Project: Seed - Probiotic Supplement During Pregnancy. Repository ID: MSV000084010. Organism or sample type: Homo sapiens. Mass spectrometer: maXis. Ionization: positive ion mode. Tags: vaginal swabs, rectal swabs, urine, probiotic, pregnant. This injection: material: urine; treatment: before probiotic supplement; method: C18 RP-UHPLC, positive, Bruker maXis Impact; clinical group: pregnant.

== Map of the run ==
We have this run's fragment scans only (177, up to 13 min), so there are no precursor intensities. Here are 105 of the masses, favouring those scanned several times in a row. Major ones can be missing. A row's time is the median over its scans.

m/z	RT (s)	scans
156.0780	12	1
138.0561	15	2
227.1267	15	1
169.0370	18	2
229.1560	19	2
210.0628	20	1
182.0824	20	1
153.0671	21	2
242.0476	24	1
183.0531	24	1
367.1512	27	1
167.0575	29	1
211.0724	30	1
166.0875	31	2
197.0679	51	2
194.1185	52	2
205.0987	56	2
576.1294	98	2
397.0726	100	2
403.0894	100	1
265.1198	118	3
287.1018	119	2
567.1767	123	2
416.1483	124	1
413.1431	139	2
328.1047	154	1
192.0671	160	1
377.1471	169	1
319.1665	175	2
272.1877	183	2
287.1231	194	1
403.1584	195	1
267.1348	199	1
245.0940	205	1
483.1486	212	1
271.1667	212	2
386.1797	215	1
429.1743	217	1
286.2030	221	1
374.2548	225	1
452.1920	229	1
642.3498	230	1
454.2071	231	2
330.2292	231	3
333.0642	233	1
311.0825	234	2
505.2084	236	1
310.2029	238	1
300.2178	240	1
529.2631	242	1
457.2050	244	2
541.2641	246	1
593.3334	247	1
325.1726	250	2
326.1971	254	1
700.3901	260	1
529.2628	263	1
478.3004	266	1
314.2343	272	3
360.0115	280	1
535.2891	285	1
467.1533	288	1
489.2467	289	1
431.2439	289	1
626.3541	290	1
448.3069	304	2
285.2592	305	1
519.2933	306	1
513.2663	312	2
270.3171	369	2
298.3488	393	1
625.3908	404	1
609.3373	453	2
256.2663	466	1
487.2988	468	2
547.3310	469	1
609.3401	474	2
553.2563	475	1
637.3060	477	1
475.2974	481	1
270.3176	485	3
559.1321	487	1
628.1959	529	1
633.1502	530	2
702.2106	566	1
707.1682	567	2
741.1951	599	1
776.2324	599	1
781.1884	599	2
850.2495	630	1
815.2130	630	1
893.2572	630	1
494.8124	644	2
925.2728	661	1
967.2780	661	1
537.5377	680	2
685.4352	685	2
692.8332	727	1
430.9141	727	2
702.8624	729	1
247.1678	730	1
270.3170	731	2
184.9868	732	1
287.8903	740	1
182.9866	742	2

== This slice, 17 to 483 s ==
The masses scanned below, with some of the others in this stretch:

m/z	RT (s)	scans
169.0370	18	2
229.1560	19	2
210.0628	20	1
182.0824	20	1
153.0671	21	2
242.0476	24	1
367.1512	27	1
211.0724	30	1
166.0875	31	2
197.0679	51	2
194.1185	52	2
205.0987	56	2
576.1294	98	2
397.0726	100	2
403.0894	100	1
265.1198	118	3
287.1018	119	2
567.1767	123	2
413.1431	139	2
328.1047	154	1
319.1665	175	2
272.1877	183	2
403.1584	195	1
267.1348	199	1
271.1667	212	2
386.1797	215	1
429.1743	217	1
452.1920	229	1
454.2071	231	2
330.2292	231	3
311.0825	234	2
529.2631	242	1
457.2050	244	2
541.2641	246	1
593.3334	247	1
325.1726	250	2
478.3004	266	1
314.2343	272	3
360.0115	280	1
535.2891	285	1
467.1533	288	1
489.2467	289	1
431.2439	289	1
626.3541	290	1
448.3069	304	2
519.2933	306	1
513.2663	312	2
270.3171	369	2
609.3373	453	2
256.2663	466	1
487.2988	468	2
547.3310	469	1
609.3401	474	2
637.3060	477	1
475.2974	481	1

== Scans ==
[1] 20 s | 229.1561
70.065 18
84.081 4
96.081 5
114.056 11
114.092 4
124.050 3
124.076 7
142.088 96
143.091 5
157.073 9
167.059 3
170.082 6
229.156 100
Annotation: Tentatively Tmap, CC(C(=O)N1CCCC1C(=O)[O-])[N+](C)(C)C (C11H21N2O3, [M]+). (p = 0.66).
Candidates, with the chance of each: Tmap, CC(C(=O)N1CCCC1C(=O)[O-])[N+](C)(C)C as [M]+ (0.66) | C[N+](C)(C)CCC(=O)N1CCCC1C(=O)O as [M]+ (in silico) (0.03) | other (0.31)
Peak assignments: 70.065 C4H8N+ | 84.081 C5H10N+ | 96.081 C6H10N+ | 114.056 C5H8NO2+ | 114.092 C6H12NO+ | 124.076 C7H10NO+ | 142.088 C7H12NO2+ (C4H9NO lost) | 170.082 C8H12NO3+ (C3H9N lost) | 229.156 C11H21N2O3+ (precursor)

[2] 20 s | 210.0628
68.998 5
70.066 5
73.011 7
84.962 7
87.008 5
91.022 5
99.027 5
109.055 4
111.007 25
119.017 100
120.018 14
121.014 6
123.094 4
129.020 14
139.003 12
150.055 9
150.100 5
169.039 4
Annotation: Ion formula probably C7H8N5O3+. Another ion of the same compound would help confirm this. Much of the strong signal is not assigned to this ion.

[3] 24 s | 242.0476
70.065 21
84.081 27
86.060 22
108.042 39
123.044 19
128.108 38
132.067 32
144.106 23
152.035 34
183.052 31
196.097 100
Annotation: Likely formula C8H13NO4S ([M+Na]+, ion C8H13NNaO4S+). (p = 0.82). Likely class: Carboxylic acids and derivatives. Another ion of the same compound would help confirm this.
Peak assignments: 70.065 C4H8N+ | 84.081 C5H10N+ | 86.060 C4H8NO+ | 108.042 C4H7NNaO+ | 123.044 C7H7O2+ | 132.067 C5H10NO3+ | 152.035 C7H6NO3+

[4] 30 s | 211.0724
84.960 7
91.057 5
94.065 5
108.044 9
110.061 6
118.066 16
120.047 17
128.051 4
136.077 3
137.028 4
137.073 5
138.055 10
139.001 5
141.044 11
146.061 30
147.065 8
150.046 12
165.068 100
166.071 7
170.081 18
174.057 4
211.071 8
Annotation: Likely formula C9H10N2O4 ([M+H]+, ion C9H11N2O4+). (p = 0.99). Likely class: Carboxylic acids and derivatives.
Candidates for C9H10N2O4 [M+H]+, with the chance of each: 2-[(1-methyl-6-oxopyridine-3-carbonyl)amino]acetic acid, Cn1cc(C(=O)NCC(=O)O)ccc1=O (0.48) | other (0.52)
Peak assignments: 94.065 C6H8N+ | 108.044 C6H6NO+ | 110.061 C6H8NO+ | 118.066 C8H8N+ (CH3NO4 lost) | 137.073 C7H9N2O+ (C2H2O3 lost) | 138.055 C7H8NO2+ (C2H3NO2 lost) | 141.044 C6H7NO3+• | 165.068 C8H9N2O2+ (CH2O2 lost) | 211.071 C9H11N2O4+ (precursor)

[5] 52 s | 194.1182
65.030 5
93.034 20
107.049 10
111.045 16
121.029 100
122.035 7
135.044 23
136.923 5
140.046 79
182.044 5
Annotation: The ion is C11H16NO2+. (p = 1.00).
Peak assignments: 93.034 C6H5O+ | 107.049 C7H7O+ (C4H9NO lost) | 111.045 C6H7O2+ (C5H9N lost) | 121.029 C7H5O2+ (C4H11N lost)

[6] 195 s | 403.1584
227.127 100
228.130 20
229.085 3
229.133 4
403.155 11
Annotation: The ion is C16H28NaO10+. (p = 0.95).
Peak assignments: 227.127 C10H20NaO4+

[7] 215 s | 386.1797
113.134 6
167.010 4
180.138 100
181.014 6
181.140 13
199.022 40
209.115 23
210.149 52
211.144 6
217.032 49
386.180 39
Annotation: Likely formula C16H29NO8 ([M+Na]+, ion C16H29NNaO8+). (p = 0.97).
Peak assignments: 113.134 C8H17+ | 180.138 C9H19NNaO+ | 181.014 C8H5O5+ | 199.022 C6H8NaO6+ | 209.115 C10H18NaO3+ | 210.149 C10H21NNaO2+ | 217.032 C6H10NaO7+ | 386.180 C16H29NNaO8+ (precursor)

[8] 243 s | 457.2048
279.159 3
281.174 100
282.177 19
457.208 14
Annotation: Likely metal adduct ion. (p = 0.64)

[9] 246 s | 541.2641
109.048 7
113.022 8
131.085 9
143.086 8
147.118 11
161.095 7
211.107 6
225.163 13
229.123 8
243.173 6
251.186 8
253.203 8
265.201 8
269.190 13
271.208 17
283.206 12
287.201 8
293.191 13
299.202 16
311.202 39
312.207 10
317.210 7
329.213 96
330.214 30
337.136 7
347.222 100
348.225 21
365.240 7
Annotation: Tentatively CC12CCC(OC3OC(C(=O)O)C(O)C(O)C3O)CC1CCC1C2C(=O)CC2(C)C1CCC2(O)C(=O)CO or a related isomer (C27H40O11, [M+H]+). (p = 0.51). Likely class: Steroids and steroid derivatives.
Candidates for C27H40O11 [M+H]+, with the chance of each: CC12CCC(OC3OC(C(=O)O)C(O)C(O)C3O)CC1CCC1C2C(=O)CC2(C)C1CCC2(O)C(=O)CO (0.33) | CC12CCC(O)CC1CCC1C2C(=O)CC2(C)C1CCC2(O)C(=O)COC1OC(C(=O)O)C(O)C(O)C1O (0.23) | other (0.44)
Peak assignments: 131.085 C10H11+ | 143.086 C11H11+ | 147.118 C11H15+ | 229.123 C15H17O2+ | 251.186 C12H27O5+ | 269.190 C19H25O+ | 271.208 C19H27O+ | 287.201 C19H27O2+ | 293.191 C21H25O+ | 299.202 C20H27O2+ | 311.202 C21H27O2+ | 329.213 C21H29O3+ | 347.222 C21H31O4+

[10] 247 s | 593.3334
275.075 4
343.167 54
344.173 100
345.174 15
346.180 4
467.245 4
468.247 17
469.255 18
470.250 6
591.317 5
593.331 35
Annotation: Likely formula C33H44N4O6 ([M+H]+, ion C33H45N4O6+). (p = 0.73). Likely class: Tetrapyrroles and derivatives.
Candidates for C33H44N4O6 [M+H]+, with the chance of each: CCC1=C(C)C(Cc2[nH]c(C=C3N=C(CC4NC(=O)C(C)C4CC)C(C)=C3CCC(=O)O)c(CCC(=O)O)c2C)NC1=O (in silico) (0.16) | other (0.84)
Peak assignments: 343.167 C19H23N2O4+ | 467.245 C28H35O6+ | 593.331 C33H45N4O6+ (precursor)

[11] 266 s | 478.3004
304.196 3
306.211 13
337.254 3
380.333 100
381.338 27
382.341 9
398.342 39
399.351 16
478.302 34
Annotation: Ion formula probably C27H44NO4S+. (p = 0.63). Likely class: Steroids and steroid derivatives.
Peak assignments: 306.211 C15H32NO3S+ | 380.333 C27H42N+ (H2O4S lost) | 398.342 C27H44NO+ (SO3 lost) | 478.302 C27H44NO4S+ (precursor)

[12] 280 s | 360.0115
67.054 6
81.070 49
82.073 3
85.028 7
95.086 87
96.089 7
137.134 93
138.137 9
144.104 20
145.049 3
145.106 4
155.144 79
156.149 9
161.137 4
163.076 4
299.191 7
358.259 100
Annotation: Small ions: 144.104 C7H14NO2+, 137.134 C10H17+, 95.086 C7H11+, 81.070 C6H9+, 67.054 C5H7+.

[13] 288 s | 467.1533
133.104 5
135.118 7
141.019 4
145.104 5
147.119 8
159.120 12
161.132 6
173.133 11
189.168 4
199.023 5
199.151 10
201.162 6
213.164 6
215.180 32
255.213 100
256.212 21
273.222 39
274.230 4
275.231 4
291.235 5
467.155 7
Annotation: Likely formula C20H28O11 ([M+Na]+, ion C20H28NaO11+). This scan alone may not settle the call. (p = 0.84).
Peak assignments: 135.118 C10H15+ | 141.019 C6H5O4+ | 147.119 C11H15+ | 173.133 C13H17+ | 199.023 C6H8NaO6+ | 213.164 C16H21+ | 467.155 C20H28NaO11+ (precursor)

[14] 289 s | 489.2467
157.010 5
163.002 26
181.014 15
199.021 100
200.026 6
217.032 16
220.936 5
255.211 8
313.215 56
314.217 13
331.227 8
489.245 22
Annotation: The ion is C25H38NaO8+.

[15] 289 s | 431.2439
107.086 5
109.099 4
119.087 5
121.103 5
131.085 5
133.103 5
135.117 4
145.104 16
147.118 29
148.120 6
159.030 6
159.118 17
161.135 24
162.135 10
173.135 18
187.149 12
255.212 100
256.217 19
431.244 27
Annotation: [M+H-2H2O]+ of C25H38O8; probably Androsterone glucuronide, CC12CCC3C(CCC4CC(OC5OC(C(=O)O)C(O)C(O)C5O)CCC43C)C1CCC2=O or a near isomer. (p = 0.81). Likely class: Steroids and steroid derivatives.
Peak assignments: 107.086 C8H11+ | 119.087 C9H11+ | 133.103 C10H13+ | 135.117 C10H15+ | 147.118 C11H15+ | 159.030 C6H7O5+ | 159.118 C12H15+ | 187.149 C14H19+ | 255.212 C19H27+ | 431.244 C25H35O6+ (precursor)

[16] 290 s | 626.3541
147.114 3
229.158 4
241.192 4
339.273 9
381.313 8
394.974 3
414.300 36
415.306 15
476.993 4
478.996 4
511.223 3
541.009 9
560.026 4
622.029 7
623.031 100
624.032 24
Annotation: The ion is C32H52NO11+. Much of the strong signal is not assigned to this ion.

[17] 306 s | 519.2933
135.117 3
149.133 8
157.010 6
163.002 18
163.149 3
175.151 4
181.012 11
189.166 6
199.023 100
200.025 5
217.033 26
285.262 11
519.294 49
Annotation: [M+Na]+ of C27H44O8; probably Pregnanediol glucuronide, CC(O)C1CCC2C3CCC4CC(OC5OC(C(=O)O)C(O)C(O)C5O)CCC4(C)C3CCC12C or a near isomer. (p = 0.72). Likely class: Steroids and steroid derivatives.
Peak assignments: 149.133 C11H17+ | 163.002 C6H4NaO4+ | 181.012 C6H6NaO5+ | 199.023 C6H8NaO6+ | 217.033 C6H10NaO7+ | 519.294 C27H44NaO8+ (precursor)

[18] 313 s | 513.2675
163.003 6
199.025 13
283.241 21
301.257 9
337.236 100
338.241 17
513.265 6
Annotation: Likely formula C24H42O10 ([M+Na]+, ion C24H42NaO10+). (p = 0.97). Likely class: Fatty Acyls.
Candidates for C24H42O10 [M+Na]+, with the chance of each: 12-O-Glucuronoside-13-hydroxyoctadec-9Z-enoate, CCCCCC(OC1OC(C(=O)O)C(O)C(O)C1O)C(O)CC=CCCCCCCCC(=O)O (0.08) | 10-Hydroxy-octadec-12Z-enoate-9-glucuronide, CCCCCC=CCC(O)C(CCCCCCCC(=O)O)OC1OC(C(=O)O)C(O)C(O)C1O (0.07) | 9-Hydroxy-10-O-glucuronoside-12Z-octadecenoate, CCCCCC=CCC(OC1OC(C(=O)O)C(O)C(O)C1O)C(O)CCCCCCCC(=O)O (0.07) | 12-Hydroxy-13-O-glucuronoside-octadec-9Z-enoate, CCCCCC(O)C(CC=CCCCCCCCC(=O)O)OC1OC(C(=O)O)C(O)C(O)C1O (0.04) | other (0.74)
Peak assignments: 199.025 C8H7O6+ | 337.236 C18H34NaO4+ | 513.265 C24H42NaO10+ (precursor)

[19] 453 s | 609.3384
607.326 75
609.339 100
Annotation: Ion formula probably C34H48NaO8+. The selected precursor is its M+2 isotope peak. (p = 0.56)

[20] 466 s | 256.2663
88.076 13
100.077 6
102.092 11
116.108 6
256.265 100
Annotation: [M+H]+ of C16H33NO; probably Palmitamide, CCCCCCCCCCCCCCCC(N)=O or a near isomer. (p = 0.76).
Peak assignments: 88.076 C4H10NO+ | 100.077 C5H10NO+ | 102.092 C5H12NO+ | 116.108 C6H14NO+ | 256.265 C16H34NO+ (precursor)

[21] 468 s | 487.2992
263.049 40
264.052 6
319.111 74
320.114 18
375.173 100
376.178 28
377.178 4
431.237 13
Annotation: Tentatively CC(C)(C)c1cc2c(c(C(C)(C)C)c1)OP(=O)(O)Oc1c(cc(C(C)(C)C)cc1C(C)(C)C)C2 (C29H43O4P, [M+H]+). (p = 0.53). Likely class: Organic phosphoric acids and derivatives.
Candidates for C29H43O4P [M+H]+, with the chance of each: CC(C)(C)c1cc2c(c(C(C)(C)C)c1)OP(=O)(O)Oc1c(cc(C(C)(C)C)cc1C(C)(C)C)C2 (0.53) | CC(C)(C)c1ccc2c(C(C)(C)C)c1Cc1c(C(C)(C)C)ccc(c1C(C)(C)C)OP(=O)(O)O2 (0.04) | COP1(=O)Oc2c(cc(C(C)(C)C)cc2C(C)(C)C)-c2cc(C(C)(C)C)cc(C(C)(C)C)c2O1 (0.04) | CC(C)(C)c1cc2c(c(C(C)(C)C)c1)Cc1c(cc(C(C)(C)C)cc1C(C)(C)C)OP(=O)(O)O2 (0.04) | other (0.35)
Peak assignments: 263.049 C13H12O4P+ | 319.111 C17H20O4P+ | 375.173 C21H28O4P+ | 431.237 C25H36O4P+ (C4H8 lost)

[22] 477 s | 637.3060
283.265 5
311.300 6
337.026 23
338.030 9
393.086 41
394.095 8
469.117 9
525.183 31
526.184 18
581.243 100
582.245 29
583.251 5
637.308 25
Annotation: Ion formula probably C33H51O8P2+. (p = 0.58).
Candidates for C33H50O8P2 [M+H]+, with the chance of each: CC(C)(C)c1ccc(OP2(=O)OCC3(CO2)COP(=O)(Oc2ccc(C(C)(C)C)cc2C(C)(C)C)OC3)c(C(C)(C)C)c1 (0.47) | other (0.53)
Peak assignments: 283.265 C18H35O2+ | 337.026 C11H15O8P2+ | 393.086 C15H23O8P2+ | 525.183 C25H35O8P2+ | 581.243 C29H43O8P2+ (C4H8 lost) | 637.308 C33H51O8P2+ (precursor)

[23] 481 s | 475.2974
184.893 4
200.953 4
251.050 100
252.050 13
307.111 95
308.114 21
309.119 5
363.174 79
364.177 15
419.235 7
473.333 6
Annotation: The ion is C28H44O4P+. (p = 1.00). Likely class: Organic phosphoric acids and derivatives.
Peak assignments: 307.111 C16H20O4P+ | 363.174 C20H28O4P+ | 419.235 C24H36O4P+ (C4H8 lost)

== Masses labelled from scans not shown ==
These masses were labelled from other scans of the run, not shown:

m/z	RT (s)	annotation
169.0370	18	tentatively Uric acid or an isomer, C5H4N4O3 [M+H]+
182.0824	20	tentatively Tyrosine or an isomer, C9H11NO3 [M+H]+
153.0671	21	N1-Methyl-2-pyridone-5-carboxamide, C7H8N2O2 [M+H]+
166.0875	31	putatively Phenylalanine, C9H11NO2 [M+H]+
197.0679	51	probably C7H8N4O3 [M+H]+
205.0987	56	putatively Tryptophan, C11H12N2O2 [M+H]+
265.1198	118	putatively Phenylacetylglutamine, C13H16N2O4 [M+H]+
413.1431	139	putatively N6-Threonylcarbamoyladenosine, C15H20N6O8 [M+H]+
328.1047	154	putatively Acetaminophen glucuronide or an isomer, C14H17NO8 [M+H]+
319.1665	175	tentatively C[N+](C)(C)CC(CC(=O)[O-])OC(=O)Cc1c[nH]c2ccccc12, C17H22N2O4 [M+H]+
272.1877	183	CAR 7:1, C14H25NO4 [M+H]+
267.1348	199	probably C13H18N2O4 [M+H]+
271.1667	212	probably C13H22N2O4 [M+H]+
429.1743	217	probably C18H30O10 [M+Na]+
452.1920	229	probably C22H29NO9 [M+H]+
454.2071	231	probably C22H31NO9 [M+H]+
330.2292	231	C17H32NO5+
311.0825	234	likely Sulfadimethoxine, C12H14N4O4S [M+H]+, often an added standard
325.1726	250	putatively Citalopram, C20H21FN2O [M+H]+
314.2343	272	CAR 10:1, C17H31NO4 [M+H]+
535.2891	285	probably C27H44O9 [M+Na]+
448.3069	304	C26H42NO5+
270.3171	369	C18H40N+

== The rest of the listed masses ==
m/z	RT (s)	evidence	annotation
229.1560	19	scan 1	tentatively Tmap, C11H21N2O3 [M]+
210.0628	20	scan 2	tentatively C7H8N5O3+ (the spectrum may be mixed)
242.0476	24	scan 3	probably C8H13NO4S [M+Na]+
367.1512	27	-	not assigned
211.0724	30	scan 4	probably C9H10N2O4 [M+H]+
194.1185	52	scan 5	C11H16NO2+
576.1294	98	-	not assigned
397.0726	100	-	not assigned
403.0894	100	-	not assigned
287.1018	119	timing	probably [M+Na]+ of the molecule that gives 265.1198 (putatively Phenylacetylglutamine)
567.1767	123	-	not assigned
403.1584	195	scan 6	C16H28NaO10+
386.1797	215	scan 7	probably C16H29NO8 [M+Na]+
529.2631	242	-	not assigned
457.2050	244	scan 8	probably a metal adduct ion
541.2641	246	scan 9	tentatively CC12CCC(OC3OC(C(=O)O)C(O)C(O)C3O)CC1CCC1C2C(=O)CC2(C)C1CCC2(O)C(=O)CO or an isomer, C27H40O11 [M+H]+
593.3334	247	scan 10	probably C33H44N4O6 [M+H]+
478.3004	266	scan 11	tentatively C27H44NO4S+
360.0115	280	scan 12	not assigned
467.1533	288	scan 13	probably C20H28O11 [M+Na]+
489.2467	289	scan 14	probably C25H38NaO8+
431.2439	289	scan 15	likely Androsterone glucuronide or an isomer, C25H38O8 [M+H-2H2O]+
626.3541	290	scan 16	probably C32H52NO11+ (the spectrum may be mixed)
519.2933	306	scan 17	likely Pregnanediol glucuronide or an isomer, C27H44O8 [M+Na]+
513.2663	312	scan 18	probably C24H42O10 [M+Na]+
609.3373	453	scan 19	perhaps an isotope peak of C34H48NaO8+
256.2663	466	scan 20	likely Palmitamide or an isomer, C16H33NO [M+H]+, usually a lab contaminant
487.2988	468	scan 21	tentatively CC(C)(C)c1cc2c(c(C(C)(C)C)c1)OP(=O)(O)Oc1c(cc(C(C)(C)C)cc1C(C)(C)C)C2, C29H43O4P [M+H]+, usually a lab contaminant
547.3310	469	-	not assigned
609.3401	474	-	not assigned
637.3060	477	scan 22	tentatively C33H51O8P2+
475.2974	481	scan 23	C28H44O4P+

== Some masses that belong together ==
- At 118 s, 2 masses probably come from one molecule, putatively Phenylacetylglutamine (C13H16N2O4): 265.1198 [M+H]+ and 287.1018 [M+Na]+.